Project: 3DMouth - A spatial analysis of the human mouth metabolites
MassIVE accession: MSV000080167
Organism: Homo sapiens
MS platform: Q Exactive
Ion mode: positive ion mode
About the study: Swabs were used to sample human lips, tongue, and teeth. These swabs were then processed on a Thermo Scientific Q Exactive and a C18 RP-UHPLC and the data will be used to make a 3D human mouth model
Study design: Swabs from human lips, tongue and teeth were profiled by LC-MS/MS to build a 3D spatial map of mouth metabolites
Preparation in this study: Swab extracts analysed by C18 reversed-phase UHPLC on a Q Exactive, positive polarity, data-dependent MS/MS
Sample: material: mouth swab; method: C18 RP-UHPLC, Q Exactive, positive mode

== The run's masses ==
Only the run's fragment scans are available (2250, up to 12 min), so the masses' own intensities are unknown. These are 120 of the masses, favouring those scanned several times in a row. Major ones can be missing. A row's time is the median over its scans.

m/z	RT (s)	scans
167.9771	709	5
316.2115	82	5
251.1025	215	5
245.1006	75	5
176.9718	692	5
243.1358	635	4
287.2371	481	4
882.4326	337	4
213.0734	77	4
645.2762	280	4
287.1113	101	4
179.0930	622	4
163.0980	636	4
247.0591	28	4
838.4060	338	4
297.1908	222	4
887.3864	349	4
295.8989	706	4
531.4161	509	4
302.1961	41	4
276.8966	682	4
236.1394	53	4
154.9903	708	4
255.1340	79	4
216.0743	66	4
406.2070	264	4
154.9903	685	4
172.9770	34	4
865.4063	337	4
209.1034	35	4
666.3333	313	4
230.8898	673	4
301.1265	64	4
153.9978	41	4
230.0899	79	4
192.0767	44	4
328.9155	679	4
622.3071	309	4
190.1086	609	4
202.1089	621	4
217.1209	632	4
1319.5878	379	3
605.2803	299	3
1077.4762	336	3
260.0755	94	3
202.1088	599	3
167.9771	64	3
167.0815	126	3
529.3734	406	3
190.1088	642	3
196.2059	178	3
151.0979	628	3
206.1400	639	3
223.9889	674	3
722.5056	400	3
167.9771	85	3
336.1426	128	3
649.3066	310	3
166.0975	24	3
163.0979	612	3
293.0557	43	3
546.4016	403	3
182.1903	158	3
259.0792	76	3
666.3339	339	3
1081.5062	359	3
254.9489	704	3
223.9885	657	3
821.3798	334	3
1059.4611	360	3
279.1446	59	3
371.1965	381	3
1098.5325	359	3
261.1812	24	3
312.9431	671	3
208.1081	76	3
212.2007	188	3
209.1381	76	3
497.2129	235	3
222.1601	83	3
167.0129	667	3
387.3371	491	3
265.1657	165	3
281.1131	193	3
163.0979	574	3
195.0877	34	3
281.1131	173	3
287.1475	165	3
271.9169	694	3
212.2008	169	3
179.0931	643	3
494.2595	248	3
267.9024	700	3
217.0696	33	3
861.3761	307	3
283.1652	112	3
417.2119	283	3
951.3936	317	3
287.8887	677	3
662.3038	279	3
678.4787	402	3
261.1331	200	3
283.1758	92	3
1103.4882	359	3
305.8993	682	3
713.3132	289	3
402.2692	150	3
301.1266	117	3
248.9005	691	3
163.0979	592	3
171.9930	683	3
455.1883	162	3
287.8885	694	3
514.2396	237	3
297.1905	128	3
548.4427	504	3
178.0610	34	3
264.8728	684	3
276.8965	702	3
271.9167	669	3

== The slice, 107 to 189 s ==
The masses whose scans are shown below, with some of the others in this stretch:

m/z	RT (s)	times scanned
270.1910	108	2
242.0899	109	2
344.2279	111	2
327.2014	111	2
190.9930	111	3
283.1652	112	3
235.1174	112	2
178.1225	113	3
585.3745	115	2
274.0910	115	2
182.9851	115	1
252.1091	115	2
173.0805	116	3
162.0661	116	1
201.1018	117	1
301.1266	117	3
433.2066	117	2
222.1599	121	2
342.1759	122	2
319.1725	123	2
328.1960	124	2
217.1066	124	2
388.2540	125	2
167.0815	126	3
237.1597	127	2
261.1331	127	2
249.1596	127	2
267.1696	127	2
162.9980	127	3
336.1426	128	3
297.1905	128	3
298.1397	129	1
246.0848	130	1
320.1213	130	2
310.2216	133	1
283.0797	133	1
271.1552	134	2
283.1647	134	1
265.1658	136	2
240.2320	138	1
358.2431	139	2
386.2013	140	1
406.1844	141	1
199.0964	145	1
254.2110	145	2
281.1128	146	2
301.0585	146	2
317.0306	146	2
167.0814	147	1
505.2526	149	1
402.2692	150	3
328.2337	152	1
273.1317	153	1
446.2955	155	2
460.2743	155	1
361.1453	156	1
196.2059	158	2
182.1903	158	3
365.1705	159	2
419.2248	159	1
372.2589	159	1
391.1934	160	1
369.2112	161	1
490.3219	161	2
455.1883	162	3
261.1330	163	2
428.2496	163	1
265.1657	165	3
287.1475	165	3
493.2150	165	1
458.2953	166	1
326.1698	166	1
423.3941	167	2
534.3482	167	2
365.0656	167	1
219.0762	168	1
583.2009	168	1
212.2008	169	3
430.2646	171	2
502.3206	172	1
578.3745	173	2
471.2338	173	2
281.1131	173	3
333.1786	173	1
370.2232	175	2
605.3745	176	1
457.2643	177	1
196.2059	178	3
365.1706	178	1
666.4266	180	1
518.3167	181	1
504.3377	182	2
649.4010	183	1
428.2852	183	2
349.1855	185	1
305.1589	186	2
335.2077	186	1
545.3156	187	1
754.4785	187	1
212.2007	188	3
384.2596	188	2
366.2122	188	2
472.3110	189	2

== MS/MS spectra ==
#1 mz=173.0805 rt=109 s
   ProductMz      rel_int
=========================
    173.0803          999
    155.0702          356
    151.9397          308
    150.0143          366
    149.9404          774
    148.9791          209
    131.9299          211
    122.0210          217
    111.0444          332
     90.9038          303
Ion formula C8H13O4+; adduct and structure open. May be an in-source fragment. Much of the strong signal is not assigned to this ion.

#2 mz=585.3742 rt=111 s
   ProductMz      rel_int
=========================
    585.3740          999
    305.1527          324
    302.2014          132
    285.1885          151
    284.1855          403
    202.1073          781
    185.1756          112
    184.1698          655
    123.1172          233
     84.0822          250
Tentative composition C30H53N2O9+. A better scan would help confirm this.
Peaks:
- 84.0822: C5H10N+
- 123.1172: C9H15+
- 184.1698: C11H22NO+
- 202.1073: C9H16NO4+
- 284.1855: C15H26NO4+
- 585.3740: C30H53N2O9+ (precursor)

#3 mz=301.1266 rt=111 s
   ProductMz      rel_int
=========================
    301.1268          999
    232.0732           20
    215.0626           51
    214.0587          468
Likely formula C13H18N4O3 ([M+Na]+, ion C13H18N4NaO3+). Another ion of the same compound would help confirm this.
Peaks:
- 214.0587: C9H9N3NaO2+
- 232.0732: C11H10N3O3+
- 301.1268: C13H18N4NaO3+ (precursor)

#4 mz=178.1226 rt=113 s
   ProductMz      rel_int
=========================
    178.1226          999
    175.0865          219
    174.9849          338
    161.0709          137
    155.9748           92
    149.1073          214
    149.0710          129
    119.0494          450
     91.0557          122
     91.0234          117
Likely formula C11H15NO ([M+H]+, ion C11H16NO+).

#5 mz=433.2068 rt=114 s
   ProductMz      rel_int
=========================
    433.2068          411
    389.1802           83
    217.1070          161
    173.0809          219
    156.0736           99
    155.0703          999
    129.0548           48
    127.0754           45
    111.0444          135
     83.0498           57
[M+H]+ of C20H32O10; best candidate, uncertain: 1,4,7,14,17,20-hexaoxacyclohexacosane-8,13,21,26-tetrone, O=C1CCCCC(=O)OCCOCCOC(=O)CCCCC(=O)OCCOCCO1. Class: Carboxylic acids and derivatives.
Possible structures for C20H32O10 [M+H]+ (probability):
- 1,4,7,14,17,20-hexaoxacyclohexacosane-8,13,21,26-tetrone, O=C1CCCCC(=O)OCCOCCOC(=O)CCCCC(=O)OCCOCCO1, p=67%
- none of these, p=33%
Peaks:
- 83.0498: C5H7O+
- 111.0444: C6H7O2+
- 127.0754: C7H11O2+
- 129.0548: C6H9O3+
- 173.0809: C8H13O4+
- 217.1070: C10H17O5+
- 389.1802: C18H29O9+
- 433.2068: C20H33O10+ (precursor)

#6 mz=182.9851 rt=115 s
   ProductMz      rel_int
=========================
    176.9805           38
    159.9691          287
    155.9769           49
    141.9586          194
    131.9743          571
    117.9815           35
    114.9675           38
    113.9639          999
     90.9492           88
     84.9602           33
Likely inorganic or metal-containing ion.

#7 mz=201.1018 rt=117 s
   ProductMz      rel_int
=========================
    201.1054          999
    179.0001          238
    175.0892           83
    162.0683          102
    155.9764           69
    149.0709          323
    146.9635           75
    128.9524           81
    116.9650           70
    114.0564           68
No annotation.

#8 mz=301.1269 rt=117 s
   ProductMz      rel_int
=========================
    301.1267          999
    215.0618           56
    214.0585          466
Likely formula C13H18N4O3 ([M+Na]+, ion C13H18N4NaO3+). Another ion of the same compound would help confirm this.
Peaks:
- 214.0585: C9H9N3NaO2+
- 301.1267: C13H18N4NaO3+ (precursor)

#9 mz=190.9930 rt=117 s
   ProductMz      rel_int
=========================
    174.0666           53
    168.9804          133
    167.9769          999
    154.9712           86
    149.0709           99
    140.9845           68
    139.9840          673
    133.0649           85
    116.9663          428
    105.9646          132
Likely inorganic or metal-containing ion.

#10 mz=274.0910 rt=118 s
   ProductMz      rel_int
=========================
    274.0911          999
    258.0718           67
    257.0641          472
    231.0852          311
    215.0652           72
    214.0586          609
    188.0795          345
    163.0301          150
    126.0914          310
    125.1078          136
Tentative composition C10H13N5NaO3+.
Peaks:
- 125.1078: C7H13N2+
- 126.0914: C7H12NO+
- 214.0586: C9H9N3NaO2+
- 231.0852: C9H12N4NaO2+
- 257.0641: C10H10N4NaO3+
- 274.0911: C10H13N5NaO3+ (precursor)

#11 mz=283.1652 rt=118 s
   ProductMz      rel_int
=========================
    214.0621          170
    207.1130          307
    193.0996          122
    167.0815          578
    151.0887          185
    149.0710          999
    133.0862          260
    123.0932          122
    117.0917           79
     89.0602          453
Likely formula C14H22N2O4 ([M+H]+, ion C14H23N2O4+). Class: Benzene and substituted derivatives. A better scan would help confirm this.
Peaks:
- 117.0917: C6H13O2+
- 123.0932: C7H11N2+
- 149.0710: C8H9N2O+
- 151.0887: C8H11N2O+
- 167.0815: C8H11N2O2+
- 193.0996: C10H13N2O2+
- 207.1130: C11H15N2O2+

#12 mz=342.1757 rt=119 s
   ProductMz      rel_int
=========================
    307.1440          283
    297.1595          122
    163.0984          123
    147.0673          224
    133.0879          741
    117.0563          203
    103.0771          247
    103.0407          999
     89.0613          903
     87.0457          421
Tentative composition C13H28NO9+.
Peaks:
- 87.0457: C4H7O2+
- 89.0613: C4H9O2+
- 103.0407: C4H7O3+
- 103.0771: C5H11O2+
- 117.0563: C5H9O3+
- 163.0984: C7H15O4+

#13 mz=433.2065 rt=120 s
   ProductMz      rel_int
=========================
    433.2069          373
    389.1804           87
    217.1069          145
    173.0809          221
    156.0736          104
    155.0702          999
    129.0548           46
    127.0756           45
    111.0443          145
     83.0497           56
[M+H]+ of C20H32O10; best candidate, uncertain: 1,4,7,14,17,20-hexaoxacyclohexacosane-8,13,21,26-tetrone, O=C1CCCCC(=O)OCCOCCOC(=O)CCCCC(=O)OCCOCCO1. Class: Carboxylic acids and derivatives.
Possible structures for C20H32O10 [M+H]+ (probability):
- 1,4,7,14,17,20-hexaoxacyclohexacosane-8,13,21,26-tetrone, O=C1CCCCC(=O)OCCOCCOC(=O)CCCCC(=O)OCCOCCO1, p=67%
- none of these, p=33%
Peaks:
- 83.0497: C5H7O+
- 111.0443: C6H7O2+
- 127.0756: C7H11O2+
- 129.0548: C6H9O3+
- 173.0809: C8H13O4+
- 217.1069: C10H17O5+
- 389.1804: C18H29O9+
- 433.2069: C20H33O10+ (precursor)

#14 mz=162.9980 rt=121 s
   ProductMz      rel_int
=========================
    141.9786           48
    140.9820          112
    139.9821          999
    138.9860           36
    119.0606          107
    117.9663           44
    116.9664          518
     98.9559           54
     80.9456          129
Likely inorganic or metal-containing ion.

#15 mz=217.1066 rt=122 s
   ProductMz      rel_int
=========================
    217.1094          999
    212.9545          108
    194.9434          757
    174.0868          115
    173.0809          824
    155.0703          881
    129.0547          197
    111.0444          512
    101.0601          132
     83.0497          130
[M+H]+ of C10H16O5; best candidate, uncertain: Lactone G (AA-DEG), O=C1CCCCC(=O)OCCOCCO1. A better scan would help confirm this.
Possible structures for C10H16O5 [M+H]+ (probability):
- Lactone G (AA-DEG), O=C1CCCCC(=O)OCCOCCO1, p=55%
- none of these, p=45%
Peaks:
- 83.0497: C5H7O+
- 101.0601: C5H9O2+
- 111.0444: C6H7O2+
- 129.0547: C6H9O3+
- 173.0809: C8H13O4+
- 217.1094: C10H17O5+ (precursor)

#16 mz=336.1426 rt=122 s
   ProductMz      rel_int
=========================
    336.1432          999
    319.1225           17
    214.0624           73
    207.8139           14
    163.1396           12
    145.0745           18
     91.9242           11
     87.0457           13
Likely formula C16H19N5O2 ([M+Na]+, ion C16H19N5NaO2+).
Peaks:
- 87.0457: C4H7O2+
- 145.0745: C7H10N2Na+
- 336.1432: C16H19N5NaO2+ (precursor)

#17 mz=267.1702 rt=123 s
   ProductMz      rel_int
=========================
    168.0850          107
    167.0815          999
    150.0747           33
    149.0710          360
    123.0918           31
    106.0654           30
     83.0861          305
Tentative composition C14H23N2O3+.
Peaks:
- 83.0861: C6H11+
- 149.0710: C8H9N2O+
- 167.0815: C8H11N2O2+

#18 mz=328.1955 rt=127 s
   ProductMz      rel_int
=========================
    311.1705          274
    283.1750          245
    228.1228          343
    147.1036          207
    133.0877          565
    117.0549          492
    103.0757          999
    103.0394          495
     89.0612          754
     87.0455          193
Tentative composition C13H30NO8+.
Peaks:
- 87.0455: C4H7O2+
- 89.0612: C4H9O2+
- 103.0394: C4H7O3+
- 103.0757: C5H11O2+
- 117.0549: C5H9O3+
- 147.1036: C7H15O3+
- 228.1228: C11H18NO4+
- 283.1750: C12H27O7+
- 311.1705: C13H27O8+

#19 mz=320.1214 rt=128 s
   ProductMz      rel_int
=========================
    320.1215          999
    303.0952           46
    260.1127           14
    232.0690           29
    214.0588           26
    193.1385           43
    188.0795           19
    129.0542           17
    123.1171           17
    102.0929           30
Likely formula C13H19N3O5 ([M+Na]+, ion C13H19N3NaO5+). Class: Benzene and substituted derivatives.
Peaks:
- 102.0929: C5H12NO+
- 123.1171: C9H15+
- 188.0795: C8H11N3NaO+
- 214.0588: C9H9N3NaO2+
- 232.0690: C9H11N3NaO3+
- 303.0952: C13H16N2NaO5+
- 320.1215: C13H19N3NaO5+ (precursor)

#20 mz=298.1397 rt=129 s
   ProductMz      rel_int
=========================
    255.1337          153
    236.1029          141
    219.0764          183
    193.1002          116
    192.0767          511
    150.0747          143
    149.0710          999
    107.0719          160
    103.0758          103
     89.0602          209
Comes out with scan 19, and the two masses fit one molecule, C13H19N3O5, as [M+Na]+ there and [M+H]+ here. So this ion is probably C13H20N3O5+.
Peaks:
- 89.0602: C4H9O2+
- 103.0758: C5H11O2+
- 107.0719: C4H11O3+
- 149.0710: C8H9N2O+
- 192.0767: C9H10N3O2+
- 219.0764: C11H11N2O3+
- 236.1029: C11H14N3O3+
- 255.1337: C12H19N2O4+

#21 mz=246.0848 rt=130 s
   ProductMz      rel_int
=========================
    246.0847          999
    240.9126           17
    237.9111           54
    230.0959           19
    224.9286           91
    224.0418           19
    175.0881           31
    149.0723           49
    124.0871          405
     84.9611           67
Ion formula C10H13N3NaO3+; adduct and structure open. Another ion of the same compound would help confirm this.
Peaks:
- 124.0871: C6H10N3+
- 149.0723: C8H9N2O+
- 175.0881: C10H11N2O+
- 246.0847: C10H13N3NaO3+ (precursor)

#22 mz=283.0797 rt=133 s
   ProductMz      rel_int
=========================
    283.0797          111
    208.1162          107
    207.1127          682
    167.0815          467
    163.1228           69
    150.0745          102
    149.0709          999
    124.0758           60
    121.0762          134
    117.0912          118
Ion formula C12H12N4NaO3+; adduct and structure open. Another ion of the same compound would help confirm this.
Peaks:
- 121.0762: C7H9N2+
- 124.0758: C7H10NO+
- 149.0709: C8H9N2O+
- 167.0815: C8H11N2O2+
- 283.0797: C12H12N4NaO3+ (precursor)

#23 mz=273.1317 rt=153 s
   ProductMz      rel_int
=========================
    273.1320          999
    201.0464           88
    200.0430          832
Likely formula C12H18N4O2 ([M+Na]+, ion C12H18N4NaO2+). Class: Benzene and substituted derivatives. Another ion of the same compound would help confirm this.
Peaks:
- 200.0430: C8H7N3NaO2+
- 273.1320: C12H18N4NaO2+ (precursor)

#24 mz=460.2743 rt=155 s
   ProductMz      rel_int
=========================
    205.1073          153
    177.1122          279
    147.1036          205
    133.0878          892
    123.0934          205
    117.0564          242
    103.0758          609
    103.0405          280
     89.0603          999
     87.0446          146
Likely formula C19H38O11 ([M+NH4]+, ion C19H42NO11+). Class: Carboxylic acids and derivatives.
Possible structures for C19H38O11 [M+NH4]+ (probability):
- O=C(O)CCOCCOCCOCCOCCOCCOCCOCCOCCO, p=11%
- COC(=O)COCCOCCOCCOCCOCCOCCOCCOCCO, p=9%
- none of these, p=80%
Peaks:
- 87.0446: C4H7O2+
- 89.0603: C4H9O2+
- 103.0405: C4H7O3+
- 103.0758: C5H11O2+
- 117.0564: C5H9O3+
- 147.1036: C7H15O3+
- 177.1122: C8H17O4+
- 205.1073: C9H17O5+

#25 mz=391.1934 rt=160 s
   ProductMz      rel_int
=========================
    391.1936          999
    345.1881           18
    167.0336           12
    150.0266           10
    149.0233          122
Likely formula C16H32O9 ([M+Na]+, ion C16H32NaO9+). Class: Carboxylic acids and derivatives. Another ion of the same compound would help confirm this.
Peaks:
- 149.0233: C8H5O3+
- 345.1881: C15H30NaO7+
- 391.1936: C16H32NaO9+ (precursor)

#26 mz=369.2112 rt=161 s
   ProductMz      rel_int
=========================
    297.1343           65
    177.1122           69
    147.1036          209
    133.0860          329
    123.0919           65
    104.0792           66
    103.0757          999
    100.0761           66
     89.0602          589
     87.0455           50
Appears at about the same time as scan 25, and the two masses fit one molecule, C16H32O9, as [M+Na]+ there and [M+H]+ here. So this ion is probably C16H33O9+.
Possible structures for C16H32O9 [M+H]+ (probability):
- COCCOCCOCCOCCOCCOCCOCCC(=O)O, p=20%
- COCCOCCOCCOCC(=O)OCCOCCOCCOC (in silico), p=5%
- COCCOCCOCCOCCOCCOCCOCCOC=O, p=4%
- none of these, p=71%
Peaks:
- 87.0455: C4H7O2+
- 89.0602: C4H9O2+
- 103.0757: C5H11O2+
- 147.1036: C7H15O3+
- 177.1122: C8H17O4+

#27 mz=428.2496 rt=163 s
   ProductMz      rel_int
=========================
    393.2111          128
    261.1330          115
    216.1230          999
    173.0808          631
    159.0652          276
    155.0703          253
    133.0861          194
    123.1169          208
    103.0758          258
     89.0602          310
Ion formula C18H38NO10+; adduct and structure open.
Peaks:
- 89.0602: C4H9O2+
- 103.0758: C5H11O2+
- 123.1169: C9H15+
- 159.0652: C7H11O4+
- 173.0808: C8H13O4+
- 216.1230: C10H18NO4+
- 393.2111: C18H33O9+

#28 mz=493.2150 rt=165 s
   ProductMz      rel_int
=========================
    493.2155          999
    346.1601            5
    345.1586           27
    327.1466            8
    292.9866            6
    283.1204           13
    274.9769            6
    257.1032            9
Likely formula C22H34N2O9 ([M+Na]+, ion C22H34N2NaO9+). Another ion of the same compound would help confirm this.
Peaks:
- 283.1204: C14H19O6+
- 493.2155: C22H34N2NaO9+ (precursor)

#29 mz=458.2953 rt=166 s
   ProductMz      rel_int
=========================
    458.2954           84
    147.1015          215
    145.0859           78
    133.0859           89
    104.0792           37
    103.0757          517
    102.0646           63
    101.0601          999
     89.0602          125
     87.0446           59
Likely formula C20H40O10 ([M+NH4]+, ion C20H44NO10+).
Possible structures for C20H40O10 [M+NH4]+ (probability):
- CCOC(=O)CCOCCOCCOCCOCCOCCOCCOCCOC, p=24%
- CCC(=O)OCCOCCOCCOCCOCCOCCOCCOCCOC, p=7%
- COCCOCCOCCOCCOCCOCCOCCOCCCC(=O)OC (in silico), p=4%
- none of these, p=65%
Peaks:
- 87.0446: C4H7O2+
- 89.0602: C4H9O2+
- 101.0601: C5H9O2+
- 103.0757: C5H11O2+
- 145.0859: C7H13O3+
- 147.1015: C7H15O3+
- 458.2954: C20H44NO10+ (precursor)

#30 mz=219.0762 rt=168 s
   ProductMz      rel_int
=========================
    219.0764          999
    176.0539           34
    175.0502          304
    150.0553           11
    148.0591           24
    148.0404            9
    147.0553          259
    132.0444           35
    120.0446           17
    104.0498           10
Ion formula C11H11N2O3+; adduct and structure open.
Peaks:
- 120.0446: C7H6NO+
- 132.0444: C8H6NO+
- 147.0553: C8H7N2O+
- 175.0502: C9H7N2O2+
- 219.0764: C11H11N2O3+ (precursor)

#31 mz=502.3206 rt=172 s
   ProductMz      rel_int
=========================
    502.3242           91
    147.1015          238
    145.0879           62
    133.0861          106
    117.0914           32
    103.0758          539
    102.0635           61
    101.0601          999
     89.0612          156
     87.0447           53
Likely formula C22H44O11 ([M+NH4]+, ion C22H48NO11+).
Possible structures for C22H44O11 [M+NH4]+ (probability):
- CCOC(=O)CCOCCOCCOCCOCCOCCOCCOCCOCCOC, p=9%
- COCCOCCOCCOCCOCCOCCOCCOCCOCCCC(=O)OC (in silico), p=3%
- none of these, p=88%
Peaks:
- 87.0447: C4H7O2+
- 89.0612: C4H9O2+
- 101.0601: C5H9O2+
- 103.0758: C5H11O2+
- 145.0879: C7H13O3+
- 147.1015: C7H15O3+
- 502.3242: C22H48NO11+ (precursor)

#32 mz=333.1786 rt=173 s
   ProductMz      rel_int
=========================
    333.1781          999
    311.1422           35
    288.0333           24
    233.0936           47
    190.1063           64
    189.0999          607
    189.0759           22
Tentative composition C16H26N2NaO4+.
Peaks:
- 189.0999: C9H14N2NaO+
- 190.1063: C8H16NO4+
- 333.1781: C16H26N2NaO4+ (precursor)

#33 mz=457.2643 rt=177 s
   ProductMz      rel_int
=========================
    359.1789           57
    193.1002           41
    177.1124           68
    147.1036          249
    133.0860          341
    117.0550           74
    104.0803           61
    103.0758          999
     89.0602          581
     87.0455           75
Likely formula C20H40O11 ([M+H]+, ion C20H41O11+). Class: Carboxylic acids and derivatives.
Possible structures for C20H40O11 [M+H]+ (probability):
- COCCOCCOCCOCCOCCOCCOCCOCCOCCC(=O)O, p=27%
- COCCOCCOCCOCCOCCOCCOCCOCCOCC(=O)OC, p=11%
- COCCOCCOCCOCCOCCOCCOCCOCCOCCOC=O, p=3%
- none of these, p=59%
Peaks:
- 87.0455: C4H7O2+
- 89.0602: C4H9O2+
- 103.0758: C5H11O2+
- 117.0550: C5H9O3+
- 147.1036: C7H15O3+
- 177.1124: C8H17O4+
- 193.1002: C15H13+

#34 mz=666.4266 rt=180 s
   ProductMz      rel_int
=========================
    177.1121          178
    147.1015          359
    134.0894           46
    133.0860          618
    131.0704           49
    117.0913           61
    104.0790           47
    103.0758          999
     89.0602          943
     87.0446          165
Likely COCCOCCOCCOCCOCCOCCOCCOCCOCCOCCOCCOCCOCCOCCO (C29H60O15, [M+NH4]+). Class: Organooxygen compounds.
Possible structures for C29H60O15 [M+NH4]+ (probability):
- COCCOCCOCCOCCOCCOCCOCCOCCOCCOCCOCCOCCOCCOCCO, p=72%
- none of these, p=28%
Peaks:
- 87.0446: C4H7O2+
- 89.0602: C4H9O2+
- 103.0758: C5H11O2+ from *CCOCCOC
- 117.0913: C6H13O2+
- 131.0704: C6H11O3+
- 147.1015: C7H15O3+ from *CCOCCOCCOC
- 177.1121: C8H17O4+

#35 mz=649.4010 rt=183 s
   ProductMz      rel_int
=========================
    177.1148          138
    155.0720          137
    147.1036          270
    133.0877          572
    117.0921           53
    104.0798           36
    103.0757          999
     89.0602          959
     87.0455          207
Appears at about the same time as scan 34, and together they fit one molecule, C29H60O15, as [M+NH4]+ there and [M+H]+ here. [M+H]+ of C29H60O15; a weak lead is COCCOCCOCCOCCOCCOCCOCCOCCOCCOCCOCCOCCOCCOCCO or something close to it.
Possible structures for C29H60O15 [M+H]+ (probability):
- COCCOCCOCCOCCOCCOCCOCCOCCOCCOCCOCCOCCOCCOCCO, p=40%
- none of these, p=60%
Peaks:
- 87.0455: C4H7O2+
- 89.0602: C4H9O2+
- 103.0757: C5H11O2+
- 117.0921: C6H13O2+
- 147.1036: C7H15O3+

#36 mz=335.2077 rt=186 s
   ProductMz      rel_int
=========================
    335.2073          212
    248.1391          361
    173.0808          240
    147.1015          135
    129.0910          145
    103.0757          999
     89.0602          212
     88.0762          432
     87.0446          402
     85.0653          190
Likely formula C17H26N4O3 ([M+H]+, ion C17H27N4O3+). Class: Benzene and substituted derivatives. A better scan would help confirm this.
Peaks:
- 85.0653: C5H9O+
- 87.0446: C4H7O2+
- 88.0762: C4H10NO+
- 103.0757: C5H11O2+
- 129.0910: C7H13O2+
- 147.1015: C7H15O3+
- 248.1391: C13H18N3O2+
- 335.2073: C17H27N4O3+ (precursor)

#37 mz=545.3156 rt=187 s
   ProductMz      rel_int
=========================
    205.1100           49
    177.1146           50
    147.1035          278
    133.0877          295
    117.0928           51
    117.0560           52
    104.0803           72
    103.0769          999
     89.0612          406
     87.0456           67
Likely formula C24H48O13 ([M+H]+, ion C24H49O13+). Class: Carboxylic acids and derivatives.
Peaks:
- 87.0456: C4H7O2+
- 89.0612: C4H9O2+
- 103.0769: C5H11O2+
- 117.0560: C5H9O3+
- 117.0928: C6H13O2+
- 147.1035: C7H15O3+

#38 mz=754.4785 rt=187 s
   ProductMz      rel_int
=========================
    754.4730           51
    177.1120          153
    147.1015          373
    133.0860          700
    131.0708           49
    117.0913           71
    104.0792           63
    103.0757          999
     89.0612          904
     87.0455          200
Likely formula C33H68O17 ([M+NH4]+, ion C33H72NO17+). Class: Organooxygen compounds.
Possible structures for C33H68O17 [M+NH4]+ (probability):
- COCCOCCOCCOCCOCCOCCOCCOCCOCCOCCOCCOCCOCCOCCOCCOCCO, p=48%
- none of these, p=52%
Peaks:
- 87.0455: C4H7O2+
- 89.0612: C4H9O2+
- 103.0757: C5H11O2+
- 117.0913: C6H13O2+
- 131.0708: C6H11O3+
- 147.1015: C7H15O3+
- 177.1120: C8H17O4+
- 754.4730: C33H72NO17+ (precursor)

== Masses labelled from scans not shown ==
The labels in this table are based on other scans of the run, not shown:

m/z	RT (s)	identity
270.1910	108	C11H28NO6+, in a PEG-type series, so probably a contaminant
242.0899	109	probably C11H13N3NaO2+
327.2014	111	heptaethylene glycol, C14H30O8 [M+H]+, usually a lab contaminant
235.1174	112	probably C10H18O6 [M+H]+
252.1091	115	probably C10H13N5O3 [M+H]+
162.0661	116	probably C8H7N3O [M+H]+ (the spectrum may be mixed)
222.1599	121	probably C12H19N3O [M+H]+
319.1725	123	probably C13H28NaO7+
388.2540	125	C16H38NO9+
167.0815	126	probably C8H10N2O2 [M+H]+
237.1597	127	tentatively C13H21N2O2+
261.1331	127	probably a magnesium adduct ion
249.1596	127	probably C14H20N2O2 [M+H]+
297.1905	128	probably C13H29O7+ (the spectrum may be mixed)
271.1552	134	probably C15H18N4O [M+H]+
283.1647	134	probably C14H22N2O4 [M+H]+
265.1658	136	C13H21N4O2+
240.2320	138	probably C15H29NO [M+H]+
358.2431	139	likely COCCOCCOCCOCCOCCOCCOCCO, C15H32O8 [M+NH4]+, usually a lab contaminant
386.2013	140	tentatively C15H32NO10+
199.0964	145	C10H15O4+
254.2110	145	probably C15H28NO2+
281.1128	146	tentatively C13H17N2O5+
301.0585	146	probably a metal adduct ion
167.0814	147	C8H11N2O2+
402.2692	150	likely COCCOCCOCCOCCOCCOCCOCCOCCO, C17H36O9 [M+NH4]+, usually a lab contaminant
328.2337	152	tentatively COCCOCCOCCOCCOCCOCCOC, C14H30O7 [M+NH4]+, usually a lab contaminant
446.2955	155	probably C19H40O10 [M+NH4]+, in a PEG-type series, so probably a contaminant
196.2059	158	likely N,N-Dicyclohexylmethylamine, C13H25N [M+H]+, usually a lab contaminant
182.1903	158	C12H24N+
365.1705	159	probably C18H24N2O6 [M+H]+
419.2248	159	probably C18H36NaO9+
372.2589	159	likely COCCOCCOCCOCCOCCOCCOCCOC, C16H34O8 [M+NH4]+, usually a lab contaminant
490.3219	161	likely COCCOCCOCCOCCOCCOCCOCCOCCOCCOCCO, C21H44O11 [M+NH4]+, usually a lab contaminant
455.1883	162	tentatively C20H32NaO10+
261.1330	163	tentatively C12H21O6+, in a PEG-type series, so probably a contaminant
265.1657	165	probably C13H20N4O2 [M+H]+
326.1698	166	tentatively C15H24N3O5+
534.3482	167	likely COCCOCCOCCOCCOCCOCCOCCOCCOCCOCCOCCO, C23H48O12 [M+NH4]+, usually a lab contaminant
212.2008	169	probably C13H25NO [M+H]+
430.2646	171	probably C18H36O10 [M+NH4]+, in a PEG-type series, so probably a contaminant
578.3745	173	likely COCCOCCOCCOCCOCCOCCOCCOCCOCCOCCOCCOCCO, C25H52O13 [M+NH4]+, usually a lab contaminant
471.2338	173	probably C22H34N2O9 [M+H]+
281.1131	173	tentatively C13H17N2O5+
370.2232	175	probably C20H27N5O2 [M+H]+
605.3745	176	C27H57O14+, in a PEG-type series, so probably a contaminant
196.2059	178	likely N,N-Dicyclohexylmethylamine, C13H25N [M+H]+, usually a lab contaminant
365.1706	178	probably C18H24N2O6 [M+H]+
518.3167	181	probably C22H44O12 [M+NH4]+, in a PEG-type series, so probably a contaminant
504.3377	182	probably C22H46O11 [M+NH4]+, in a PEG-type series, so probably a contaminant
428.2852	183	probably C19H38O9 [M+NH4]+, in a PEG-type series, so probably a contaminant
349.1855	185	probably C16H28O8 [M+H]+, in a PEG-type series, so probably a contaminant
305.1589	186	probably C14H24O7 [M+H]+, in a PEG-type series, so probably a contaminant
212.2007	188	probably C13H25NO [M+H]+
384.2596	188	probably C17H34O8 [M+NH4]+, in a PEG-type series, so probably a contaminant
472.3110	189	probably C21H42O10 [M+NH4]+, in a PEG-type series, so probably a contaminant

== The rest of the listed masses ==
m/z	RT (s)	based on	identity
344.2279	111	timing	probably [M+NH4]+ of the molecule that gives 327.2014 (heptaethylene glycol), usually a lab contaminant
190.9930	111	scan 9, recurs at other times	probably an inorganic or metal-containing ion (perhaps background, or a peak's tail)
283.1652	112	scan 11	probably C14H22N2O4 [M+H]+
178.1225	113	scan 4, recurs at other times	probably C11H15NO [M+H]+ (perhaps background, or a peak's tail)
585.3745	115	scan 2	tentatively C30H53N2O9+
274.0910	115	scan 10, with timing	probably [M+Na]+ of the molecule that gives 252.1091 (C10H13N5O3)
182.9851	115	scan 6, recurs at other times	probably an inorganic or metal-containing ion (perhaps background, or a peak's tail)
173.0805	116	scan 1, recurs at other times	probably C8H13O4+ (the spectrum may be mixed) (perhaps background, or a peak's tail)
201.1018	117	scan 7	unknown
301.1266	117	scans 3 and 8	probably C13H18N4O3 [M+Na]+
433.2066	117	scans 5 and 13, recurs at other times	tentatively 1,4,7,14,17,20-hexaoxacyclohexacosane-8,13,21,26-tetrone, C20H32O10 [M+H]+, usually a lab contaminant (perhaps background, or a peak's tail)
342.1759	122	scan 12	tentatively C13H28NO9+
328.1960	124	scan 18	tentatively C13H30NO8+
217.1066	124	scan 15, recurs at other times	tentatively Lactone G (AA-DEG), C10H16O5 [M+H]+, usually a lab contaminant (perhaps background, or a peak's tail)
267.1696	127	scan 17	tentatively C14H23N2O3+
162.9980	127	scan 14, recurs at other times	probably an inorganic or metal-containing ion (perhaps background, or a peak's tail)
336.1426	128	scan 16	probably C16H19N5O2 [M+Na]+
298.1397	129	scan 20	probably C13H19N3O5 [M+H]+
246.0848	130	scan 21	probably C10H13N3NaO3+
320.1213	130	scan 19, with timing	probably [M+Na]+ of the molecule that gives 298.1397 (C13H19N3O5)
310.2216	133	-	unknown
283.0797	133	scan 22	probably C12H12N4NaO3+
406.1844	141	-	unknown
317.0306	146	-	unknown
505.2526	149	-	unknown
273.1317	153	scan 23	probably C12H18N4O2 [M+Na]+
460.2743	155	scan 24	probably C19H38O11 [M+NH4]+
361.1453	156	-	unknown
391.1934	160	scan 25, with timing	probably [M+Na]+ of the molecule that gives 369.2112 (C16H32O9)
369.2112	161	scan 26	probably C16H32O9 [M+H]+
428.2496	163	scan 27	C18H38NO10+
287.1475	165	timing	probably [M+Na]+ of the molecule that gives 265.1657 (C13H20N4O2)
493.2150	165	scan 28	probably C22H34N2O9 [M+Na]+
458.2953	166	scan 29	probably C20H40O10 [M+NH4]+
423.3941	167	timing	probably [2M+H]+ of the molecule that gives 212.2008 (C13H25NO)
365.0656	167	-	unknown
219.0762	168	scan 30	C11H11N2O3+
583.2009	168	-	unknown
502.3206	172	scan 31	probably C22H44O11 [M+NH4]+
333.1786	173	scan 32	tentatively C16H26N2NaO4+
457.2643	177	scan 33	probably C20H40O11 [M+H]+
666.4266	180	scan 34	likely COCCOCCOCCOCCOCCOCCOCCOCCOCCOCCOCCOCCOCCOCCO, C29H60O15 [M+NH4]+, usually a lab contaminant
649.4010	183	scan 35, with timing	probably [M+H]+ of the molecule that gives 666.4266 (likely COCCOCCOCCOCCOCCOCCOCCOCCOCCOCCOCCOCCOCCOCCO), usually a lab contaminant
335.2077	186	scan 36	probably C17H26N4O3 [M+H]+
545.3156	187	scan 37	probably C24H48O13 [M+H]+
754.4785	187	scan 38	probably C33H68O17 [M+NH4]+, in a PEG-type series, so probably a contaminant
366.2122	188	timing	probably [M+NH4]+ of the molecule that gives 349.1855 (C16H28O8), in a PEG-type series, so probably a contaminant

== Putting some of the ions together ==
- At 111 s, 2 masses probably come from one molecule, heptaethylene glycol (C14H30O8), usually a lab contaminant: 327.2014 [M+H]+ and 344.2279 [M+NH4]+.
- At 115 s, 2 masses probably come from one molecule, C10H13N5O3: 252.1091 [M+H]+ and 274.0910 [M+Na]+.
- At 129 s, 2 masses probably come from one molecule, C13H19N3O5: 298.1397 [M+H]+ and 320.1213 [M+Na]+.
- At 161 s, 2 masses probably come from one molecule, C16H32O9: 369.2112 [M+H]+ and 391.1934 [M+Na]+.
- At 165 s, 2 masses probably come from one molecule, C13H20N4O2: 265.1657 [M+H]+ and 287.1475 [M+Na]+.
- At 169 s, 2 masses probably come from one molecule, C13H25NO: 212.2008 [M+H]+ and 423.3941 [2M+H]+.
- At 180 s, 2 masses probably come from one molecule, likely COCCOCCOCCOCCOCCOCCOCCOCCOCCOCCOCCOCCOCCOCCO (C29H60O15), usually a lab contaminant: 666.4266 [M+NH4]+ and 649.4010 [M+H]+.
- At 185 s, 2 masses probably come from one molecule, C16H28O8, in a PEG-type series, so probably a contaminant: 349.1855 [M+H]+ and 366.2122 [M+NH4]+.